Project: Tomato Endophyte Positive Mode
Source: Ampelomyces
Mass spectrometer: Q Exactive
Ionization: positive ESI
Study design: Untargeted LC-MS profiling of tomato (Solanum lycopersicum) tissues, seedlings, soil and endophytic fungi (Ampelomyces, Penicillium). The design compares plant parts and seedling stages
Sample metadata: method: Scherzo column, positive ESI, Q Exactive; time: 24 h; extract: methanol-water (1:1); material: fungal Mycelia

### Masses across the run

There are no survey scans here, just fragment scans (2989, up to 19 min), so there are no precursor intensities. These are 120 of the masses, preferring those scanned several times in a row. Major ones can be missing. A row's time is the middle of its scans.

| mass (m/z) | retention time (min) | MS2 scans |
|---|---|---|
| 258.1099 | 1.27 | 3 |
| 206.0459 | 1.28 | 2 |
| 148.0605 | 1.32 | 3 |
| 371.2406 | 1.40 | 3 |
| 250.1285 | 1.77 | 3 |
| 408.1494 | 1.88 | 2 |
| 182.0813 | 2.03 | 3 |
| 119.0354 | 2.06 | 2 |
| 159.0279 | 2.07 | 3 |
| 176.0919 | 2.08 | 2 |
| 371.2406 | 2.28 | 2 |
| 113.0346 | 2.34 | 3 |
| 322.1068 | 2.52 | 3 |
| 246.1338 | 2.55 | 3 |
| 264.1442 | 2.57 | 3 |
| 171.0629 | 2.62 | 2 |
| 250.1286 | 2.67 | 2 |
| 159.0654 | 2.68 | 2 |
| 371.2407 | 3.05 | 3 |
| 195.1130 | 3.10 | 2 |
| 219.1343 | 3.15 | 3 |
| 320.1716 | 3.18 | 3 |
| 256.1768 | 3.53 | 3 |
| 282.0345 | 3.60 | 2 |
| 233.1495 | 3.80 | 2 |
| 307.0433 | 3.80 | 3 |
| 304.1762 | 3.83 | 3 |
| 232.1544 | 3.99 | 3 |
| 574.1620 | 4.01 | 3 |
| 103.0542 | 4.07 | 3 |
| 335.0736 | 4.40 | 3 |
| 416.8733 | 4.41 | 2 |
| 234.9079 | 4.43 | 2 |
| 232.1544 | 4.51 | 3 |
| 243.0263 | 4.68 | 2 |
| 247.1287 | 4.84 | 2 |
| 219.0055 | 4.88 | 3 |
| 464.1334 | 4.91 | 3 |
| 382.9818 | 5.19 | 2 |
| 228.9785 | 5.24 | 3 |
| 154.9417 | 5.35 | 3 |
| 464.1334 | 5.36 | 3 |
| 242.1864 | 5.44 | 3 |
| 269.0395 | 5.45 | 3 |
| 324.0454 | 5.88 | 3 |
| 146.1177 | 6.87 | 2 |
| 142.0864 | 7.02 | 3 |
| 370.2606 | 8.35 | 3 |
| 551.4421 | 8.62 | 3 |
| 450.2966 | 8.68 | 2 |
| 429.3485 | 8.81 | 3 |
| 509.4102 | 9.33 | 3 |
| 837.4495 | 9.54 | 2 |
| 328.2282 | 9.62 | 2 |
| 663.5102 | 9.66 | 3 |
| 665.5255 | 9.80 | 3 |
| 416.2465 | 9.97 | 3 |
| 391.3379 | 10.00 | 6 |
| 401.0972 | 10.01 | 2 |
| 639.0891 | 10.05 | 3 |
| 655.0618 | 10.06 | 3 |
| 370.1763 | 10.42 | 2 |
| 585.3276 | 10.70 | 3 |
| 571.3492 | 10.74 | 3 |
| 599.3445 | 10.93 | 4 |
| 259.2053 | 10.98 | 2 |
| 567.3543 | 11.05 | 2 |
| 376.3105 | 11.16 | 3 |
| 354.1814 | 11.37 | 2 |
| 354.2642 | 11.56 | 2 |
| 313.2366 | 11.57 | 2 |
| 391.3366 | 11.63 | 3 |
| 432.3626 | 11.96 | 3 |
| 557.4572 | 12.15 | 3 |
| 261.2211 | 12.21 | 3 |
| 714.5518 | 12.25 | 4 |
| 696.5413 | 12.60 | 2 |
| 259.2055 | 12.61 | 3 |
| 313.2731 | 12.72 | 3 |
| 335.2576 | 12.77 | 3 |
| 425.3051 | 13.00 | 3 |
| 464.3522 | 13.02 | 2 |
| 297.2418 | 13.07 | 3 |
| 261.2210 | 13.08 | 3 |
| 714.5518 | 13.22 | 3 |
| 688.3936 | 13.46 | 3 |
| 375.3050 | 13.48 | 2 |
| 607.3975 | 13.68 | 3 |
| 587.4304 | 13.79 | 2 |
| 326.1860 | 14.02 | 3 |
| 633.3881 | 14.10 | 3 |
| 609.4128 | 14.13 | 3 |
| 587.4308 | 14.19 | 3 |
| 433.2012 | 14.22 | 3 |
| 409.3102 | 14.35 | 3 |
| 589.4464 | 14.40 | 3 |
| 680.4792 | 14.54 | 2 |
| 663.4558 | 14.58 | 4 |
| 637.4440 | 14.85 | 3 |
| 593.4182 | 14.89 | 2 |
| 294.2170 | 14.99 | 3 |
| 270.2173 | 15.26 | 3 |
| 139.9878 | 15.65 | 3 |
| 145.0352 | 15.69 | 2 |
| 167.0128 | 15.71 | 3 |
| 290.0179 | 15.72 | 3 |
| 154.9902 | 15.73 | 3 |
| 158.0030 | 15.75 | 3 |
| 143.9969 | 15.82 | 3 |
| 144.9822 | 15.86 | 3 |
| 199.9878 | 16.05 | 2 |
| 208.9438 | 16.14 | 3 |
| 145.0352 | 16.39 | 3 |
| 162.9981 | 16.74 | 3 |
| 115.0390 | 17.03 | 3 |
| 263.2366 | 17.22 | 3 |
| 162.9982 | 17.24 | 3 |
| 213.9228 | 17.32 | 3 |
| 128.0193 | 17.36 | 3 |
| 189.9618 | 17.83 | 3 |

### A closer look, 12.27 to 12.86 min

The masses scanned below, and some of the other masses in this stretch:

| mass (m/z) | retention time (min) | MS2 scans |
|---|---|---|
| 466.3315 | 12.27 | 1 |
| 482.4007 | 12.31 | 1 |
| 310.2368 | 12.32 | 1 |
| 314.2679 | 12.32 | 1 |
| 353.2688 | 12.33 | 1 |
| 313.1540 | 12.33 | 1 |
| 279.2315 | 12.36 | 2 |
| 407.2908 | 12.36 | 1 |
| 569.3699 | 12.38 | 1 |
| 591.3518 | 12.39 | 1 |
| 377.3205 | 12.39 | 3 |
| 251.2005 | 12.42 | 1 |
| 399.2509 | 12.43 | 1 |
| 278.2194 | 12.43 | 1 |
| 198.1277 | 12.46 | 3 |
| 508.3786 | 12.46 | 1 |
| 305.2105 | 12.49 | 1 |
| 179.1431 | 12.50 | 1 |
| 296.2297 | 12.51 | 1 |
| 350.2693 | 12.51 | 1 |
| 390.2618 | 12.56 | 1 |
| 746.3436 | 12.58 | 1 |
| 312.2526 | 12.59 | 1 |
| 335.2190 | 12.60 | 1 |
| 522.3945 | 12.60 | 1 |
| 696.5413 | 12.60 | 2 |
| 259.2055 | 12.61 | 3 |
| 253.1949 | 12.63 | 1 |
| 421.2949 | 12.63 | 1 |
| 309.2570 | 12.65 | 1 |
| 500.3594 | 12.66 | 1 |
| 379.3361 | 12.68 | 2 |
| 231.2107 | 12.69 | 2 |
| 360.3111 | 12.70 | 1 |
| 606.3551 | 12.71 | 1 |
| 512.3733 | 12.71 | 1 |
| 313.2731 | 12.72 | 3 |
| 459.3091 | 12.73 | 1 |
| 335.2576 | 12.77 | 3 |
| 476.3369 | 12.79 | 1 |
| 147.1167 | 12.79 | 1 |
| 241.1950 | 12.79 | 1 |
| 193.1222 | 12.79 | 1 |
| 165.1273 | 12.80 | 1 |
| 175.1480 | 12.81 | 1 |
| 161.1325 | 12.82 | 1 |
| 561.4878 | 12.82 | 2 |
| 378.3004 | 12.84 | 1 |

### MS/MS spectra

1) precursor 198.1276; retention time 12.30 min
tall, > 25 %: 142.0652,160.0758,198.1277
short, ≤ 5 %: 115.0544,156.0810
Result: Composition C14H16N+; not identified further.

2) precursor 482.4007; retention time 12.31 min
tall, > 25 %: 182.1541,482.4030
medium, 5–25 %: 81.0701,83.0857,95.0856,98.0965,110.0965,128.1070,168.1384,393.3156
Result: Candidate ion formulas, none certain: C32H52NO2+ 0.63. Under C32H52NO2+: assigned ions: 393.3156 C28H41O+, 182.1541 C11H20NO+, 168.1384 C10H18NO+, 128.1070 C7H14NO+, 110.0965 C7H12N+, 98.0965 C6H12N+, 95.0856 C7H11+, 83.0857 C6H11+, 81.0701 C6H9+. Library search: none.

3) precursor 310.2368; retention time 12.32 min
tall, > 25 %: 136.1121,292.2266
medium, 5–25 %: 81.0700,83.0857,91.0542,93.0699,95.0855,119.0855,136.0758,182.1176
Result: Ion C18H32NO3+, likely [M+H]+ of C18H31NO3; structure open.
Structure candidates for C18H31NO3 [M+H]+, most likely first:
7-(2-hexyl-5-hydroxyiminocyclopenten-1-yl)heptanoic acid, CCCCCCC1=C(CCCCCCC(=O)O)C(=NO)CC1 (0.14)
6-[2-(2-ethyl-1-hydroxyhexyl)pyrrol-2-yl]hexanoic acid, CCCCC(CC)C(O)C1(CCCCCC(=O)O)C=CC=N1 (0.05)
6-[2-(1-hydroxyoctyl)pyrrol-2-yl]hexanoic acid, CCCCCCCC(O)C1(CCCCCC(=O)O)C=CC=N1 (0.04)
other (0.77)
Annotated peaks:
m/z 81.0700 C6H9+
m/z 83.0857 C6H11+
m/z 91.0542 C7H7+
m/z 93.0699 C7H9+
m/z 95.0855 C7H11+
m/z 119.0855 C9H11+
m/z 136.0758 C8H10NO+
m/z 136.1121 C9H14N+
m/z 182.1176 C10H16NO2+
m/z 292.2266 C18H30NO2+ loss of H2O

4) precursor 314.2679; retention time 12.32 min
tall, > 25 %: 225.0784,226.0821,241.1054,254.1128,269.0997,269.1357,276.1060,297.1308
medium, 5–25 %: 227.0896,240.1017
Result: Formula: undetermined. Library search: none.

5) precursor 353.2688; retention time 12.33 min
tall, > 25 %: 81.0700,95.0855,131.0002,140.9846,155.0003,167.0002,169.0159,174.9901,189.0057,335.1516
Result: Ion formula probably C21H37O4+. This scan alone may not settle the call. Much of the strong signal is not assigned to this ion.

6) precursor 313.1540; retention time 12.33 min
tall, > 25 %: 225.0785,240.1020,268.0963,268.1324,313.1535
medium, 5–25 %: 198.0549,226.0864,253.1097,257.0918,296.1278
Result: Formula C18H20N2O3 ([M+H]+), rings plus double bonds: 10. No structure assigned.
Annotated peaks:
m/z 198.0549 C12H8NO2+
m/z 225.0785 C14H11NO2+•
m/z 226.0864 C14H12NO2+ loss of C4H9NO
m/z 240.1020 C15H14NO2+ loss of C3H7NO
m/z 253.1097 C16H15NO2+•
m/z 257.0918 C14H13N2O3+ loss of C4H8
m/z 268.0963 C16H14NO3+ loss of C2H7N
m/z 268.1324 C17H18NO2+ loss of CH3NO
m/z 296.1278 C18H18NO3+ loss of NH3
m/z 313.1535 C18H21N2O3+ (precursor)

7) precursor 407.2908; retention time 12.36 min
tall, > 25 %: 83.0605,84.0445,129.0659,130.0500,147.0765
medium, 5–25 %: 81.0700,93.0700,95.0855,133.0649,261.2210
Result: Lipid FA 18:3 amide of glutamine (C23H38N2O4, [M+H]+), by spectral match. Compound class: N-acyl amide.
Annotated peaks:
m/z 81.0700 C6H9+
m/z 83.0605 C4H7N2+
m/z 84.0445 C4H6NO+
m/z 93.0700 C7H9+
m/z 95.0855 C7H11+
m/z 129.0659 C5H9N2O2+
m/z 130.0500 C5H8NO3+
m/z 147.0765 C5H11N2O3+
m/z 261.2210 C18H29O+

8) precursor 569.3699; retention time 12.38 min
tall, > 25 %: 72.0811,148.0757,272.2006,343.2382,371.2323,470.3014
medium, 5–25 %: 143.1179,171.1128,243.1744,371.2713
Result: Ion C32H49N4O5+, likely [M+H]+ of C32H48N4O5; structure open.
Structure candidates for C32H48N4O5 [M+H]+, most likely first:
CC(C)=CCCC(C)=CCc1cc(CC2NC(=O)C(C(C)C)NC(=O)C(C(C)C)NC(=O)C(C)NC2=O)ccc1O (in silico) (0.15)
other (0.85)
Annotated peaks:
m/z 72.0811 C4H10N+
m/z 143.1179 C7H15N2O+
m/z 148.0757 C9H10NO+
m/z 171.1128 C8H15N2O2+
m/z 243.1744 C17H23O+
m/z 272.2006 C18H26NO+
m/z 343.2382 C21H31N2O2+
m/z 371.2323 C22H31N2O3+
m/z 470.3014 C27H40N3O4+ loss of C5H9NO

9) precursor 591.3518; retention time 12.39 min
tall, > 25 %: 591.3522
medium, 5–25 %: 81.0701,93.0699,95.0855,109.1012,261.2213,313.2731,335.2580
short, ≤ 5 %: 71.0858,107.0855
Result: Elutes with scan 8, and the two masses fit one molecule, C32H48N4O5, as [M+H]+ there and [M+Na]+ here. The ion is then C32H48N4NaO5+.
Annotated peaks:
m/z 71.0858 C5H11+
m/z 81.0701 C6H9+
m/z 93.0699 C7H9+
m/z 95.0855 C7H11+
m/z 107.0855 C8H11+
m/z 109.1012 C8H13+
m/z 261.2213 C18H29O+
m/z 313.2731 C19H37O3+
m/z 335.2580 C21H35O3+
m/z 591.3522 C32H48N4NaO5+ (precursor)

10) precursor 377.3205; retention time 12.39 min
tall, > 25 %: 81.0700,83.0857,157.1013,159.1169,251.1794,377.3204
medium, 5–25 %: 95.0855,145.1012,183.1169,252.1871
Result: Composition C28H41+; not identified further. Likely class: Steroids and steroid derivatives.
Structure candidates, most likely first:
CC(C)C(C)C=CC(C)C1CCC2C3=CC=C4C=CCCC4(C)C3=CCC21C as [M+H]+ (0.10)
1alpha-hydroxyvitamin D2, C=C1C(=CC=C2CCCC3(C)C2CCC3C(C)C=CC(C)C(C)C)CC(O)CC1O as [M+H-2H2O]+ (0.03)
other (0.87)
Annotated peaks:
m/z 81.0700 C6H9+
m/z 83.0857 C6H11+
m/z 95.0855 C7H11+
m/z 145.1012 C11H13+
m/z 157.1013 C12H13+
m/z 159.1169 C12H15+
m/z 183.1169 C14H15+
m/z 251.1794 C19H23+
m/z 252.1871 C19H24+•
m/z 377.3204 C28H41+ (precursor)

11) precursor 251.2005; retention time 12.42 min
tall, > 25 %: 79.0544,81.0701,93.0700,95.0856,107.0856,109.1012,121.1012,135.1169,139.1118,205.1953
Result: Composition C16H27O2+; not identified further.
Annotated peaks:
m/z 79.0544 C6H7+
m/z 81.0701 C6H9+
m/z 93.0700 C7H9+
m/z 95.0856 C7H11+
m/z 107.0856 C8H11+
m/z 109.1012 C8H13+
m/z 121.1012 C9H13+
m/z 135.1169 C10H15+
m/z 139.1118 C9H15O+
m/z 205.1953 C15H25+ loss of CH2O2

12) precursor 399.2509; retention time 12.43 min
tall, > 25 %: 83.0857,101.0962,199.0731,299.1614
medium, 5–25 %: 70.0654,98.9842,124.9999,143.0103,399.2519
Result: Putatively Tri(butoxyethyl)phosphate (C18H39O7P, [M+H]+): C(C)CCOCCOP(=O)(OCCOCCCC)OCCOCCCC. Belongs to Organic acids and derivatives / Organic phosphoric acids and derivatives.
Annotated peaks:
m/z 83.0857 C6H11+
m/z 98.9842 H4O4P+
m/z 101.0962 C6H13O+ from *CCOCCCC
m/z 124.9999 C2H6O4P+
m/z 143.0103 C2H8O5P+
m/z 199.0731 C6H16O5P+
m/z 299.1614 C12H28O6P+ from *OP(=O)(OCCOCCCC)OCCOCCCC
m/z 399.2519 C18H40O7P+ (precursor)

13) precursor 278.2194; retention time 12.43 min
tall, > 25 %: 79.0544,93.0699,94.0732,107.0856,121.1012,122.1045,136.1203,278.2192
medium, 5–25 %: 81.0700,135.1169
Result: Composition C18H29O2+; not identified further. The selected precursor is its M+1 isotope peak.

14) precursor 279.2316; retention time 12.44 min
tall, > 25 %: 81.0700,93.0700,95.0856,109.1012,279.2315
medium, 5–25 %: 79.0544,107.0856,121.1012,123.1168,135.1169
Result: Probably FA 18:3, C18H30O2, as [M+H]+.
Annotated peaks:
m/z 79.0544 C6H7+
m/z 81.0700 C6H9+
m/z 93.0700 C7H9+
m/z 95.0856 C7H11+
m/z 107.0856 C8H11+
m/z 109.1012 C8H13+
m/z 121.1012 C9H13+
m/z 123.1168 C9H15+
m/z 135.1169 C10H15+
m/z 279.2315 C18H31O2+ (precursor)

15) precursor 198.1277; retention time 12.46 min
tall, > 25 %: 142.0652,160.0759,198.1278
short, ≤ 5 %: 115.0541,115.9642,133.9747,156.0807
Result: Composition C14H16N+; not identified further.

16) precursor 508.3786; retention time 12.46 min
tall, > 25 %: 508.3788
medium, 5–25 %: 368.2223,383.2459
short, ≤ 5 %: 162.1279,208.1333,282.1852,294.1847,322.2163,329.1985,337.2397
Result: Ion formula probably C33H50NO3+.
Annotated peaks:
m/z 162.1279 C11H16N+
m/z 208.1333 C12H18NO2+
m/z 282.1852 C19H24NO+
m/z 294.1847 C20H24NO+
m/z 322.2163 C22H28NO+
m/z 329.1985 C20H27NO3+•
m/z 368.2223 C23H30NO3+
m/z 383.2459 C24H33NO3+•
m/z 508.3788 C33H50NO3+ (precursor)

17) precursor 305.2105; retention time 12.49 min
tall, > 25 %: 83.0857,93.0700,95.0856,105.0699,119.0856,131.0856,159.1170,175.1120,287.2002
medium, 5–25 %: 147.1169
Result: Composition C19H29O3+; not identified further.
Annotated peaks:
m/z 83.0857 C6H11+
m/z 93.0700 C7H9+
m/z 95.0856 C7H11+
m/z 105.0699 C8H9+
m/z 119.0856 C9H11+
m/z 131.0856 C10H11+
m/z 147.1169 C11H15+
m/z 159.1170 C12H15+
m/z 175.1120 C12H15O+
m/z 287.2002 C19H27O2+ loss of H2O

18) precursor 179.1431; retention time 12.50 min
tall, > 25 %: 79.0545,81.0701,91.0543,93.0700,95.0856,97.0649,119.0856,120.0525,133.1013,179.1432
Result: Composition C12H19O+; not identified further.
Annotated peaks:
m/z 79.0545 C6H7+
m/z 81.0701 C6H9+ loss of C6H10O
m/z 91.0543 C7H7+ loss of C5H12O
m/z 93.0700 C7H9+ loss of C5H10O
m/z 95.0856 C7H11+ loss of C5H8O
m/z 97.0649 C6H9O+ loss of C6H10
m/z 119.0856 C9H11+ loss of C3H8O
m/z 133.1013 C10H13+ loss of C2H6O
m/z 179.1432 C12H19O+ (precursor)

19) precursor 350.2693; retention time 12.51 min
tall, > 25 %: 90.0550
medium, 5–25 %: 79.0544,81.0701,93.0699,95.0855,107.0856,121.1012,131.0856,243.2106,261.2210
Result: Tentatively the lipid FA 18:3 amide of alanine (C21H35NO3, [M+H]+).
Annotated peaks:
m/z 79.0544 C6H7+
m/z 81.0701 C6H9+
m/z 90.0550 C3H8NO2+
m/z 93.0699 C7H9+
m/z 95.0855 C7H11+
m/z 107.0856 C8H11+
m/z 121.1012 C9H13+
m/z 131.0856 C10H11+
m/z 243.2106 C18H27+
m/z 261.2210 C18H29O+ loss of C3H7NO2

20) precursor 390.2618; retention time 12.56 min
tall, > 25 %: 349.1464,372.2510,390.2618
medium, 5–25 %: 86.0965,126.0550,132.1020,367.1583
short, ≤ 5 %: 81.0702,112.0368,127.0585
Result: Ion formula probably C21H37NNaO4+.
Annotated peaks:
m/z 81.0702 C6H9+
m/z 86.0965 C5H12N+
m/z 112.0368 C3H7NNaO2+
m/z 126.0550 C6H8NO2+
m/z 132.1020 C6H14NO2+
m/z 372.2510 C21H35NNaO3+ loss of H2O
m/z 390.2618 C21H37NNaO4+ (precursor)

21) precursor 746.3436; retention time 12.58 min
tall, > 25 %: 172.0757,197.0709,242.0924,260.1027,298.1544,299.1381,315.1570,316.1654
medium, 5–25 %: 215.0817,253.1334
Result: Candidate ion formulas, none certain: C44H48N3O8+ 0.09. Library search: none.

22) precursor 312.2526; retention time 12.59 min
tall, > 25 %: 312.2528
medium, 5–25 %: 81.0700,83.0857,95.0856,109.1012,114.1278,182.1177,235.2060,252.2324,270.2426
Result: Composition C18H34NO3+; not identified further.
Annotated peaks:
m/z 81.0700 C6H9+
m/z 83.0857 C6H11+
m/z 95.0856 C7H11+
m/z 109.1012 C8H13+
m/z 114.1278 C7H16N+
m/z 182.1177 C10H16NO2+
m/z 235.2060 C16H27O+ loss of C2H7NO2
m/z 252.2324 C16H30NO+ loss of C2H4O2
m/z 270.2426 C16H32NO2+ loss of C2H2O
m/z 312.2528 C18H34NO3+ (precursor)

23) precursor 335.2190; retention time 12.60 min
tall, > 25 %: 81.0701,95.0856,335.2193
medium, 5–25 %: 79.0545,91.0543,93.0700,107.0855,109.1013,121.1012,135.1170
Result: Ion C18H32NaO4+, likely [M+Na]+ of C18H32O4; structure open.
Annotated peaks:
m/z 79.0545 C6H7+
m/z 81.0701 C6H9+
m/z 91.0543 C7H7+
m/z 93.0700 C7H9+
m/z 95.0856 C7H11+
m/z 107.0855 C8H11+
m/z 109.1013 C8H13+
m/z 121.1012 C9H13+
m/z 135.1170 C10H15+
m/z 335.2193 C18H32NaO4+ (precursor)

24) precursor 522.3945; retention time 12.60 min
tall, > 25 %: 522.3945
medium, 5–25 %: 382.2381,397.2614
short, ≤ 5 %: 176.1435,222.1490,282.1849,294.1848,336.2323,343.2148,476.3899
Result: C34H52NO3+ fits the precursor's mass; [M+H]+ of C34H51NO3. Structure not assigned.
Annotated peaks:
m/z 176.1435 C12H18N+
m/z 222.1490 C13H20NO2+
m/z 282.1849 C19H24NO+
m/z 294.1848 C20H24NO+
m/z 336.2323 C23H30NO+
m/z 343.2148 C21H29NO3+•
m/z 382.2381 C24H32NO3+
m/z 397.2614 C25H35NO3+•
m/z 476.3899 C33H50NO+ loss of CH2O2
m/z 522.3945 C34H52NO3+ (precursor)

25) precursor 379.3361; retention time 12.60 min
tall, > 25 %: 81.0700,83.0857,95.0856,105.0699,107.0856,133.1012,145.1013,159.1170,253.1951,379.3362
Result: Composition C28H43+; not identified further. Likely class: Steroids and steroid derivatives.
Annotated peaks:
m/z 81.0700 C6H9+
m/z 83.0857 C6H11+
m/z 95.0856 C7H11+
m/z 105.0699 C8H9+
m/z 107.0856 C8H11+
m/z 133.1012 C10H13+
m/z 145.1013 C11H13+
m/z 159.1170 C12H15+
m/z 253.1951 C19H25+
m/z 379.3362 C28H43+ (precursor)

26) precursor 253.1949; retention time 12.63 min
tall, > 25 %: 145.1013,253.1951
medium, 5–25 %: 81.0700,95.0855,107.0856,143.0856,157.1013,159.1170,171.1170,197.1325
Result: Composition C19H25+; not identified further.
Annotated peaks:
m/z 81.0700 C6H9+
m/z 95.0855 C7H11+
m/z 107.0856 C8H11+
m/z 143.0856 C11H11+
m/z 145.1013 C11H13+
m/z 157.1013 C12H13+ loss of C7H12
m/z 159.1170 C12H15+ loss of C7H10
m/z 171.1170 C13H15+ loss of C6H10
m/z 197.1325 C15H17+ loss of C4H8
m/z 253.1951 C19H25+ (precursor)

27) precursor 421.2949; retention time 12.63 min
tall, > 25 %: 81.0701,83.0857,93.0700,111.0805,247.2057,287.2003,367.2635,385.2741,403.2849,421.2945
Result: Composition C25H41O5+; not identified further.
Annotated peaks:
m/z 81.0701 C6H9+
m/z 83.0857 C6H11+
m/z 93.0700 C7H9+
m/z 111.0805 C7H11O+
m/z 247.2057 C17H27O+
m/z 287.2003 C19H27O2+
m/z 367.2635 C25H35O2+ loss of 3 H2O
m/z 385.2741 C25H37O3+ loss of 2 H2O
m/z 403.2849 C25H39O4+ loss of H2O
m/z 421.2945 C25H41O5+ (precursor)

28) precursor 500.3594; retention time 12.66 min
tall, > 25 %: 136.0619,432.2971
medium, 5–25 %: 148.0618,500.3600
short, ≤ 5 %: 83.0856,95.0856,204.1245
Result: Neutral losses: C5H8 to 432.2971. Low-mass fragments fit 148.0618 C6H6N5+, 136.0619 C5H6N5+. Often a marker: 136.0619 (protonated adenine); isomers are possible. Candidate ion formulas, none certain: C28H46N5O3+ 0.18. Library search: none.

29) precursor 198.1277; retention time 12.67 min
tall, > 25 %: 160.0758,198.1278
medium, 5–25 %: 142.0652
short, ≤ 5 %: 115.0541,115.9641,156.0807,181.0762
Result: Composition C14H16N+; not identified further.

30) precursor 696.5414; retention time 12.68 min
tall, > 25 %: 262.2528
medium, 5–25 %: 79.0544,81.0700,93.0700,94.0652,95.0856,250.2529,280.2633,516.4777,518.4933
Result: Tentatively the lipid HexCer 34:3;O2 (C40H73NO8, [M+H]+).
Annotated peaks:
m/z 79.0544 C6H7+
m/z 81.0700 C6H9+
m/z 93.0700 C7H9+
m/z 94.0652 C6H8N+
m/z 95.0856 C7H11+
m/z 250.2529 C17H32N+
m/z 262.2528 C18H32N+
m/z 280.2633 C18H34NO+
m/z 516.4777 C34H62NO2+
m/z 518.4933 C34H64NO2+

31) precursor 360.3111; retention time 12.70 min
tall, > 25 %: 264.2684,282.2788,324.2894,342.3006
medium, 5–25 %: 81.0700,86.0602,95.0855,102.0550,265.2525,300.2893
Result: Cer 20:0;O3, C20H41NO4, [M+H]+ (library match). Belongs to ceramide.
Annotated peaks:
m/z 81.0700 C6H9+
m/z 86.0602 C4H8NO+
m/z 95.0855 C7H11+
m/z 102.0550 C4H8NO2+
m/z 264.2684 C18H34N+
m/z 265.2525 C18H33O+
m/z 282.2788 C18H36NO+ loss of C2H6O3
m/z 300.2893 C18H38NO2+ loss of C2H4O2
m/z 324.2894 C20H38NO2+ loss of 2 H2O
m/z 342.3006 C20H40NO3+ loss of H2O

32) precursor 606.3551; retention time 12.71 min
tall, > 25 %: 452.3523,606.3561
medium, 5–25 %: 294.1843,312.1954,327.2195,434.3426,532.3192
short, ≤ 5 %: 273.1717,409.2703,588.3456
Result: Candidate ion formulas, none certain: C35H48N3O6+ 0.14. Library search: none.

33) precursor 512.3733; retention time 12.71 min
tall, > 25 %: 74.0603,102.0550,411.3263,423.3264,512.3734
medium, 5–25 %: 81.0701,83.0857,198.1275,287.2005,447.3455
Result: Ion formula probably C32H50NO4+.
Annotated peaks:
m/z 74.0603 C3H8NO+
m/z 81.0701 C6H9+
m/z 83.0857 C6H11+
m/z 102.0550 C4H8NO2+
m/z 198.1275 C14H16N+
m/z 287.2005 C19H27O2+
m/z 411.3263 C28H43O2+
m/z 423.3264 C29H43O2+ loss of C3H7NO2
m/z 447.3455 C28H47O4+ loss of C4H3N
m/z 512.3734 C32H50NO4+ (precursor)

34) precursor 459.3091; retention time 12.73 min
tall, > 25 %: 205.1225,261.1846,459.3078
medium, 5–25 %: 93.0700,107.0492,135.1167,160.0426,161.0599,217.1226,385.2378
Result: Low-mass fragments fit 135.1167 C10H15+, 107.0492 C7H7O+, 93.0700 C7H9+. Formula: undetermined. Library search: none.

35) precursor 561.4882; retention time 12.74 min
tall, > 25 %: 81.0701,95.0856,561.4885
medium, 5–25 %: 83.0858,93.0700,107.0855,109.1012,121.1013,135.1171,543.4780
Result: Composition C36H65O4+; not identified further. Likely class: Fatty Acyls.
Annotated peaks:
m/z 81.0701 C6H9+
m/z 83.0858 C6H11+
m/z 93.0700 C7H9+
m/z 95.0856 C7H11+
m/z 107.0855 C8H11+
m/z 109.1012 C8H13+
m/z 121.1013 C9H13+
m/z 135.1171 C10H15+
m/z 543.4780 C36H63O3+ loss of H2O
m/z 561.4885 C36H65O4+ (precursor)

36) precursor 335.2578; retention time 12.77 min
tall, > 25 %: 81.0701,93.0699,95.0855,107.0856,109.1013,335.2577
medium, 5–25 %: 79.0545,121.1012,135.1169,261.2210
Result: Composition C21H35O3+; not identified further.
Annotated peaks:
m/z 79.0545 C6H7+
m/z 81.0701 C6H9+
m/z 93.0699 C7H9+
m/z 95.0855 C7H11+
m/z 107.0856 C8H11+
m/z 109.1013 C8H13+
m/z 121.1012 C9H13+
m/z 135.1169 C10H15+
m/z 261.2210 C18H29O+ loss of C3H6O2
m/z 335.2577 C21H35O3+ (precursor)

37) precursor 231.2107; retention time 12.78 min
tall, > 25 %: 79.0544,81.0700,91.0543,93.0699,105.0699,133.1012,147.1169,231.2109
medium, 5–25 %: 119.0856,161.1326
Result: Composition C17H27+; not identified further.
Annotated peaks:
m/z 79.0544 C6H7+
m/z 81.0700 C6H9+
m/z 91.0543 C7H7+
m/z 93.0699 C7H9+
m/z 105.0699 C8H9+
m/z 119.0856 C9H11+
m/z 133.1012 C10H13+ loss of C7H14
m/z 147.1169 C11H15+ loss of C6H12
m/z 161.1326 C12H17+ loss of C5H10
m/z 231.2109 C17H27+ (precursor)

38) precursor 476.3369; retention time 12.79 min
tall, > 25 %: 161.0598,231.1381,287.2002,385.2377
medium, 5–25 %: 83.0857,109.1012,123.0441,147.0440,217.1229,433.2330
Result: Ion formula probably C28H46NO5+.
Annotated peaks:
m/z 83.0857 C6H11+
m/z 109.1012 C8H13+
m/z 123.0441 C7H7O2+
m/z 147.0440 C9H7O2+
m/z 161.0598 C10H9O2+
m/z 217.1229 C14H17O2+
m/z 231.1381 C15H19O2+
m/z 287.2002 C19H27O2+

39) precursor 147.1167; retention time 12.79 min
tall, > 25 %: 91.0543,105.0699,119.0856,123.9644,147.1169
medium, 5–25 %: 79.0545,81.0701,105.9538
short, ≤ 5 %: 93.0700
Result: Ion formula probably C11H15+.
Annotated peaks:
m/z 79.0545 C6H7+ loss of C5H8
m/z 81.0701 C6H9+ loss of C5H6
m/z 91.0543 C7H7+ loss of C4H8
m/z 105.0699 C8H9+ loss of C3H6
m/z 119.0856 C9H11+ loss of C2H4
m/z 147.1169 C11H15+ (precursor)

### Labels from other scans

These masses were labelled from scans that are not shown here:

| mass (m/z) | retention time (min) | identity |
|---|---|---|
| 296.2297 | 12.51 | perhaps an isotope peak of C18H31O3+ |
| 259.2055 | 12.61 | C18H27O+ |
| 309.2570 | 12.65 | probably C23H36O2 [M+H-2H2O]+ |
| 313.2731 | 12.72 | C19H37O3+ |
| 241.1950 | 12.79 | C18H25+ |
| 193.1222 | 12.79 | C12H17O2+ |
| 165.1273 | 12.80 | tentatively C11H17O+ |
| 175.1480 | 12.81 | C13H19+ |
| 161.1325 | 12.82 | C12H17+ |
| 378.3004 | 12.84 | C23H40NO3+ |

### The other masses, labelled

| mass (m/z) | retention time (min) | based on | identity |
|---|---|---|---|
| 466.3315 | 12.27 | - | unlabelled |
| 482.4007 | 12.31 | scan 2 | unlabelled |
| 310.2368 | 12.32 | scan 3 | probably C18H31NO3 [M+H]+ |
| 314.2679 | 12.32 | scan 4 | unlabelled |
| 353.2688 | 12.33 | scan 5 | tentatively C21H37O4+ (the spectrum may be mixed) |
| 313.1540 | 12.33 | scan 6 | probably C18H20N2O3 [M+H]+ |
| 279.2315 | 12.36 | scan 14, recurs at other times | likely FA 18:3, C18H30O2 [M+H]+ (perhaps background, or a peak's tail) |
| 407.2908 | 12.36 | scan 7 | putatively FA 18:3 amide of glutamine, C23H38N2O4 [M+H]+ |
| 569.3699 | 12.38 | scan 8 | probably C32H48N4O5 [M+H]+ |
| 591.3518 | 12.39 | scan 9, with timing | probably [M+Na]+ of the molecule that gives 569.3699 (C32H48N4O5) |
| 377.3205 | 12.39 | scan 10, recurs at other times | C28H41+ (perhaps background, or a peak's tail) |
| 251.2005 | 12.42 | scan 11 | C16H27O2+ |
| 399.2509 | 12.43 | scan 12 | putatively Tri(butoxyethyl)phosphate, C18H39O7P [M+H]+, usually a lab contaminant |
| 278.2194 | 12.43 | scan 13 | perhaps an isotope peak of C18H29O2+ |
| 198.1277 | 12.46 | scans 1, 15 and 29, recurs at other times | probably C14H16N+ (perhaps background, or a peak's tail) |
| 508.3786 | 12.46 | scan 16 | tentatively C33H50NO3+ |
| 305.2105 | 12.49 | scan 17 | C19H29O3+ |
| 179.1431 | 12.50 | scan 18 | C12H19O+ |
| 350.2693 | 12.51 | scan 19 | tentatively FA 18:3 amide of alanine, C21H35NO3 [M+H]+ |
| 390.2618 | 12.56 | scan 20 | tentatively C21H37NNaO4+ |
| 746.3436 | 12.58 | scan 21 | unlabelled |
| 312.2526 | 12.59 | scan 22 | C18H34NO3+ |
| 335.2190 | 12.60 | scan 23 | probably C18H32O4 [M+Na]+ |
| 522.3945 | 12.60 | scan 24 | probably C34H51NO3 [M+H]+ |
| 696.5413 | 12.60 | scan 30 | tentatively HexCer 34:3;O2, C40H73NO8 [M+H]+ |
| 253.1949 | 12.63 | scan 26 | C19H25+ |
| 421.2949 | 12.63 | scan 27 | C25H41O5+ |
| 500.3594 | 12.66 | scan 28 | unlabelled |
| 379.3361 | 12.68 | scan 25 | C28H43+ |
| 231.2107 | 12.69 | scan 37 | C17H27+ |
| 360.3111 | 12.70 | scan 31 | putatively Cer 20:0;O3, C20H41NO4 [M+H]+ |
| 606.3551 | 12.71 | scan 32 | unlabelled |
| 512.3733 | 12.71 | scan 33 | tentatively C32H50NO4+ |
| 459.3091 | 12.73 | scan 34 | unlabelled |
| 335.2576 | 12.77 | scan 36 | C21H35O3+ |
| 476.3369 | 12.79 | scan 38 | tentatively C28H46NO5+ |
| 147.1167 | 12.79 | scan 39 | tentatively C11H15+ |
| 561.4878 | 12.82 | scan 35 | C36H65O4+ |

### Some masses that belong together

- At 12.38 min, 2 masses probably come from one molecule, C32H48N4O5: 569.3699 [M+H]+ and 591.3518 [M+Na]+.